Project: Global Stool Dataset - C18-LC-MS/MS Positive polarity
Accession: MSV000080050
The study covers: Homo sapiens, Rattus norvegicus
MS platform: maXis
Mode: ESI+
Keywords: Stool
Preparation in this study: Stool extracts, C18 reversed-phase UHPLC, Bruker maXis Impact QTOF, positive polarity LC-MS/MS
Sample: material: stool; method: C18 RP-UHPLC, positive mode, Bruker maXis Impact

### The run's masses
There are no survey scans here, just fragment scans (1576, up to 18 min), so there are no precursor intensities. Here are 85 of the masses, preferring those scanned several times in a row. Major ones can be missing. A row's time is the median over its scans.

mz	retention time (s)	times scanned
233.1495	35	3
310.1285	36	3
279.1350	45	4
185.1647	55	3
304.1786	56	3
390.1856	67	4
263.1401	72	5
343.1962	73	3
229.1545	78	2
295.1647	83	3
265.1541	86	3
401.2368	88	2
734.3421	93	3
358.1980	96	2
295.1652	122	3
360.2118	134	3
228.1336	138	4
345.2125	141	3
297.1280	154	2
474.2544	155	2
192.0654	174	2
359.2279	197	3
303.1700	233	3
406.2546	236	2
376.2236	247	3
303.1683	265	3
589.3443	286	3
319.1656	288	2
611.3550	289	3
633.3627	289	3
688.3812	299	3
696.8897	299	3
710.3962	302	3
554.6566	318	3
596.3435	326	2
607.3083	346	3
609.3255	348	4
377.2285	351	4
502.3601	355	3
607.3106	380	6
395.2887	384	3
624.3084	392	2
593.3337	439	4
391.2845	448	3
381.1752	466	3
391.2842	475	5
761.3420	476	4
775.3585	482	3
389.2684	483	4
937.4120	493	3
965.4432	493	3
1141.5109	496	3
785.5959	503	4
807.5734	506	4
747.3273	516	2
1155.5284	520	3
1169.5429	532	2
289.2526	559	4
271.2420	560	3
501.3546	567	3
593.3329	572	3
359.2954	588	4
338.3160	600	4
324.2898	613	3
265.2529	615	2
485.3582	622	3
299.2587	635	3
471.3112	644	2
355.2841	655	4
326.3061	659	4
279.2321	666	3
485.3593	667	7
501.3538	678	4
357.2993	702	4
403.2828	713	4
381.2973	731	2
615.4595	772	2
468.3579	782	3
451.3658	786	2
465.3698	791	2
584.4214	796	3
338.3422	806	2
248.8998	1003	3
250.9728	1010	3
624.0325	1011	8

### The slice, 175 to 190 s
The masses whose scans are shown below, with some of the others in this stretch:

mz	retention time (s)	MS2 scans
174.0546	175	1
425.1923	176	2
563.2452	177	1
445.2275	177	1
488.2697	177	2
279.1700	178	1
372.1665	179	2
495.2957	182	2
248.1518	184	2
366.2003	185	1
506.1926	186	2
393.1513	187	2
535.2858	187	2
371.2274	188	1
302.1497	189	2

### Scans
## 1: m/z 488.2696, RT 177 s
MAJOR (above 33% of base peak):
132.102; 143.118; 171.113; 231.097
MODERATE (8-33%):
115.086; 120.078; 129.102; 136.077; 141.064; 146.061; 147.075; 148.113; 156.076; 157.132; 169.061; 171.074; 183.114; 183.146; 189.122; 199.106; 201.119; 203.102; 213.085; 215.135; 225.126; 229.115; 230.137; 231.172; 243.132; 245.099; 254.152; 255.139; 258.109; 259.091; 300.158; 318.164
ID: C21H38N5O8+; most likely C21H37N5O8 as [M+H]+. No structure assigned. This scan alone may not settle the call.

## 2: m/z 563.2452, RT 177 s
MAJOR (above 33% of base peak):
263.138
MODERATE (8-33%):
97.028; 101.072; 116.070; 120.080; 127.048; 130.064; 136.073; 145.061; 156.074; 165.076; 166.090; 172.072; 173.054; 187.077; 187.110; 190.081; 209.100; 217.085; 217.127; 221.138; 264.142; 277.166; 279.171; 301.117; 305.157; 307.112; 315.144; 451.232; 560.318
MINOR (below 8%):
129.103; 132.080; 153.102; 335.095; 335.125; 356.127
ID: By mass alone: 132.080 C9H10N+, 130.064 C9H8N+, 129.103 C6H13N2O+, 120.080 C8H10N+, 116.070 C5H10NO2+. Formula: undetermined. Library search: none.

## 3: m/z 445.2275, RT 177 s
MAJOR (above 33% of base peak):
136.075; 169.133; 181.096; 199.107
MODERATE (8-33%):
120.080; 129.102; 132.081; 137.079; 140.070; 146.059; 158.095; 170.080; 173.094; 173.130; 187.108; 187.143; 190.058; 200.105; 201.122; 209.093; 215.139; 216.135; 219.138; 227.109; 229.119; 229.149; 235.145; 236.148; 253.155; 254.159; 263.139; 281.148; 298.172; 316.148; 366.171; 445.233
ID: By mass alone: 132.081 C9H10N+, 129.102 C6H13N2O+, 120.080 C8H10N+. Formula: undetermined. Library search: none.

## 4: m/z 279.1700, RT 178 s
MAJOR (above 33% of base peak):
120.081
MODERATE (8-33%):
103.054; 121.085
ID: Fragment formulas: 120.081 C8H10N+, 103.054 C8H7+. [M+H]+ of C15H22N2O3; a weak lead is 2-[[(2S)-2-amino-3-phenylpropanoyl]amino]hexanoic acid, CCCCC(NC(=O)C(N)Cc1ccccc1)C(=O)O or something close to it. Class: Carboxylic acids and derivatives.

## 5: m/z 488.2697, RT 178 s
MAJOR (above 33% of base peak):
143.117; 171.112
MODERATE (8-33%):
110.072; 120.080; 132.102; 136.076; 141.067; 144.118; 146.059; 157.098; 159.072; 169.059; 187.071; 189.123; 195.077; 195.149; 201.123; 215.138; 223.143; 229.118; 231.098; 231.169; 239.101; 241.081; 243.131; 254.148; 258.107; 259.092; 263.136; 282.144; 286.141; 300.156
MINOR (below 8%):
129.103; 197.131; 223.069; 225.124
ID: Fragments: 171.112 C8H15N2O2+, 143.117 C7H15N2O+. C21H38N5O8+; most likely C21H37N5O8 as [M+H]+. No structure assigned.

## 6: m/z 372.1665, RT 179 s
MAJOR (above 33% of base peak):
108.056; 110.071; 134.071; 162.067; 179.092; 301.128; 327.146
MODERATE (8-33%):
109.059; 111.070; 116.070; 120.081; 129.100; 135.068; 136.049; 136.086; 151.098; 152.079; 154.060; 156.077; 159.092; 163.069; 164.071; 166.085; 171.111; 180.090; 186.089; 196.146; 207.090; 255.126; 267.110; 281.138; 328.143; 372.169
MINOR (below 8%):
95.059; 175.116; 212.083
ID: Precursor loses CH3NO to 327.146. Peaks explained: 327.146 C17H19N4O3+, 179.092 C8H11N4O+, 134.071 C7H8N3+. Ion formula probably C18H22N5O4+.

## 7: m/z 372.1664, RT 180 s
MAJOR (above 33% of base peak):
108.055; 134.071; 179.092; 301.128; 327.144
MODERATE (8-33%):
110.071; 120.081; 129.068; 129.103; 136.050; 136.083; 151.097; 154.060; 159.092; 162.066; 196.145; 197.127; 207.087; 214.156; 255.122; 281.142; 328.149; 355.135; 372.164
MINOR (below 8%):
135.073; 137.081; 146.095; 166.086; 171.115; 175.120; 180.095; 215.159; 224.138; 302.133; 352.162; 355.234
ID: Precursor loses CH3NO to 327.144. Assigned ions: 327.144 C17H19N4O3+, 179.092 C8H11N4O+, 134.071 C7H8N3+, 108.055 C5H6N3+. Ion formula probably C18H22N5O4+.

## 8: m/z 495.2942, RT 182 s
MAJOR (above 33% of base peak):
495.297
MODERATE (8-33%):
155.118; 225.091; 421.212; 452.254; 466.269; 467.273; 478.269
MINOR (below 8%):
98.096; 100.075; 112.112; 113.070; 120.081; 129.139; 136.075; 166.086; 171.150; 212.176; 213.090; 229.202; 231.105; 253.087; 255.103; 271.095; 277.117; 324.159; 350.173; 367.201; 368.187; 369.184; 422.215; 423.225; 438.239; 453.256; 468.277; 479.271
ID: C28H39N4O4+; most likely C28H38N4O4 as [M+H]+. No structure assigned. Class: Macrolactams.
Candidates for C28H38N4O4 [M+H]+, with the chance of each: O=C1CC2NCCCNCCCCN(CCCN1)C(=O)CCc1ccc(O)c(c1)Oc1ccc2cc1 (in silico) (17%); something else (83%)

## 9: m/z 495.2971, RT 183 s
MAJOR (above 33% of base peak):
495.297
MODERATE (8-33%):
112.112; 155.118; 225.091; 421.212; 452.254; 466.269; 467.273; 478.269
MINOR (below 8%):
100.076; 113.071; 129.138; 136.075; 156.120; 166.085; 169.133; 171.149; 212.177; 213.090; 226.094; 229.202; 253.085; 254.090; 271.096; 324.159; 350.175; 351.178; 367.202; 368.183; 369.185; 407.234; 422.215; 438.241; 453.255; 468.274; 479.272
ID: Precursor loses NH3 to 478.269. Assigned product ions: 478.269 C28H36N3O4+, 466.269 C27H36N3O4+, 421.212 C25H29N2O4+. C28H39N4O4+; most likely C28H38N4O4 as [M+H]+. No structure assigned. Class: Macrolactams.
Candidates for C28H38N4O4 [M+H]+, with the chance of each: O=C1CC2NCCCNCCCCN(CCCN1)C(=O)CCc1ccc(O)c(c1)Oc1ccc2cc1 (in silico) (17%); something else (83%)

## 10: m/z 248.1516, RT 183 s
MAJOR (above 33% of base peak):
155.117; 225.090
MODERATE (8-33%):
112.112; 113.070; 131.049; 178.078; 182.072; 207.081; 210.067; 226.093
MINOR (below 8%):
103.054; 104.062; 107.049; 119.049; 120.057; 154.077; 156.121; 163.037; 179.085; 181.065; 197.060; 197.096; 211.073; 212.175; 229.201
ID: By mass alone: 113.070 C5H9N2O+, 112.112 C7H14N+. Formula: undetermined. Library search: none.

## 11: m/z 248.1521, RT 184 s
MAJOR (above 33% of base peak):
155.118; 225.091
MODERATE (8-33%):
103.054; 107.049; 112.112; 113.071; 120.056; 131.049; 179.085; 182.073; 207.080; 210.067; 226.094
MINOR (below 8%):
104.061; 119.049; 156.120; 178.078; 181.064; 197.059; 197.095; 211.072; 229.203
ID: By mass alone: 155.118 C8H15N2O+, 113.071 C5H9N2O+, 112.112 C7H14N+. Formula: undetermined. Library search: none.

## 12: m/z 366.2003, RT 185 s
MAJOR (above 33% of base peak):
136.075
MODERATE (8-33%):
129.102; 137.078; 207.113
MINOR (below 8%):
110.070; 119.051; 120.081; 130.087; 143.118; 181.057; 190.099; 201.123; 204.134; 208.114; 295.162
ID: Fragment formulas: 207.113 C11H15N2O2+, 204.134 C8H18N3O3+, 201.123 C9H17N2O3+, 143.118 C7H15N2O+, 136.075 C8H10NO+, 129.102 C6H13N2O+. Ion formula probably C18H28N3O5+.
Candidates for C18H27N3O5 [M+H]+, with the chance of each: Tyr-Ala-Ile, CCC(C)C(NC(=O)C(C)NC(=O)C(N)Cc1ccc(O)cc1)C(=O)O (14%); Tyr-Ala-Leu, CC(C)CC(NC(=O)C(C)NC(=O)C(N)Cc1ccc(O)cc1)C(=O)O (7%); Tyr-Ile-Ala, CCC(C)C(NC(=O)C(N)Cc1ccc(O)cc1)C(=O)NC(C)C(=O)O (4%); Ala-Tyr-Leu, CC(C)CC(NC(=O)C(Cc1ccc(O)cc1)NC(=O)C(C)N)C(=O)O (3%); something else (72%)

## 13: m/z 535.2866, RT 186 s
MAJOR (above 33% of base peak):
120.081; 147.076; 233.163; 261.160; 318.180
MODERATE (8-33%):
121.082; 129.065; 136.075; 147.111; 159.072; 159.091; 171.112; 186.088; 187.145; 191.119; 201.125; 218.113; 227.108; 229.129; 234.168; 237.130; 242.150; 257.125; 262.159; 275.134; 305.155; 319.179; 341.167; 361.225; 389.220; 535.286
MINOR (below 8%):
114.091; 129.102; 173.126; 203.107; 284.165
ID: Fragments: 233.163 C14H21N2O+, 120.081 C8H10N+. C25H39N6O7+; most likely C25H38N6O7 as [M+H]+. No structure assigned. Class: Polypeptides.

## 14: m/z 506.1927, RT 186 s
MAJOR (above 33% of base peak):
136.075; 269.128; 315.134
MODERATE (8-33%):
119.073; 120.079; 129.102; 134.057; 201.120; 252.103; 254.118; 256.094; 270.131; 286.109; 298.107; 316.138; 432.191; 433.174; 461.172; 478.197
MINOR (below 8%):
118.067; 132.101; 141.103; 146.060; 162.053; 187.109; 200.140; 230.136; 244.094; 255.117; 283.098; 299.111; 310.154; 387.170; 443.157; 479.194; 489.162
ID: Assigned ions: 315.134 C17H19N2O4+, 269.128 C16H17N2O2+, 254.118 C16H16NO2+, 136.075 C8H10NO+. C27H28N3O7+; most likely C27H27N3O7 as [M+H]+. No structure assigned. Class: Carboxylic acids and derivatives.
Candidates for C27H27N3O7 [M+H]+, with the chance of each: NC1Cc2ccc(O)c(c2)Oc2ccc(cc2)CC(C(=O)O)NC(=O)C(Cc2ccc(O)cc2)NC1=O (in silico) (14%); NC1Cc2ccc(cc2)Oc2cc(ccc2O)CC(C(=O)O)N=C(O)C(Cc2ccc(O)cc2)N=C1O (in silico) (3%); something else (83%)

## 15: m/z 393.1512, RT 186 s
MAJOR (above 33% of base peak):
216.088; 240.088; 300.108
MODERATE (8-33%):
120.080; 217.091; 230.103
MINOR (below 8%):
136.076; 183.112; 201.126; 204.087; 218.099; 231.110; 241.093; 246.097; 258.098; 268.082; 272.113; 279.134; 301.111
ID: Peaks explained: 300.108 C14H14N5O3+, 240.088 C12H10N5O+, 216.088 C10H10N5O+. Tentatively COC(=O)NC(C(=O)OC)C(O)Cc1c(C)nc2n(C)c3nc[nH]c3c(=O)n12 (C16H20N6O6, [M+H]+). Class: Carboxylic acids and derivatives.
Candidates for C16H20N6O6 [M+H]+, with the chance of each: COC(=O)NC(C(=O)OC)C(O)Cc1c(C)nc2n(C)c3nc[nH]c3c(=O)n12 (63%); COC(=O)NC(CC(O)c1c(C)nc2n(C)c3nc[nH]c3c(=O)n12)C(=O)OC (in silico) (3%); something else (34%)

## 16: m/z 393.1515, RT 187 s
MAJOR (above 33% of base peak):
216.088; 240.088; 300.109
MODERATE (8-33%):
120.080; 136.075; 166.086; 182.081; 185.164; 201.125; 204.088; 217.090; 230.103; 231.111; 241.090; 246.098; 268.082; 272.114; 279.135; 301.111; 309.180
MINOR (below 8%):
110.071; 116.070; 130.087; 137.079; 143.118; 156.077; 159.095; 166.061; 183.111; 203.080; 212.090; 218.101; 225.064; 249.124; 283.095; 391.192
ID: Ion formula probably C16H21N6O6+. This scan alone may not settle the call.
Candidates for C16H20N6O6 [M+H]+, with the chance of each: COC(=O)NC(C(=O)OC)C(O)Cc1c(C)nc2n(C)c3nc[nH]c3c(=O)n12 (25%); something else (75%)

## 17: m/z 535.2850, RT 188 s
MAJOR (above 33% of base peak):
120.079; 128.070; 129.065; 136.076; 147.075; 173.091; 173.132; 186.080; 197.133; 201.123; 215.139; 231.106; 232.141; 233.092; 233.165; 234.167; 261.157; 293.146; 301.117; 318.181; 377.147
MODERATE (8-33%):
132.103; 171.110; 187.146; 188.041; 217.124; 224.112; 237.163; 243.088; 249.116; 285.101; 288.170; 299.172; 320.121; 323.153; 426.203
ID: C25H39N6O7+; most likely C25H38N6O7 as [M+H]+. No structure assigned. Class: Polypeptides. This scan alone may not settle the call.

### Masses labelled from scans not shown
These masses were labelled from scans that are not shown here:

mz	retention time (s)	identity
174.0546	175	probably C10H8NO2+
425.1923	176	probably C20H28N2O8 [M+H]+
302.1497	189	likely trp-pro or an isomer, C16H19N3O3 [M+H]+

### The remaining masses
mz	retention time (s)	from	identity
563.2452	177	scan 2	unknown
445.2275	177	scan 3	unknown
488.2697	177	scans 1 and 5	probably C21H37N5O8 [M+H]+
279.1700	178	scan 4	tentatively 2-[[(2S)-2-amino-3-phenylpropanoyl]amino]hexanoic acid or an isomer, C15H22N2O3 [M+H]+
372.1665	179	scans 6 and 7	tentatively C18H22N5O4+
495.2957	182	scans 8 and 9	probably C28H38N4O4 [M+H]+
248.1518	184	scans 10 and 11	unknown
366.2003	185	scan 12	tentatively C18H28N3O5+
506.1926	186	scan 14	probably C27H27N3O7 [M+H]+
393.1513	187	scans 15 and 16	tentatively COC(=O)NC(C(=O)OC)C(O)Cc1c(C)nc2n(C)c3nc[nH]c3c(=O)n12, C16H20N6O6 [M+H]+
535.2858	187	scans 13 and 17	probably C25H38N6O7 [M+H]+
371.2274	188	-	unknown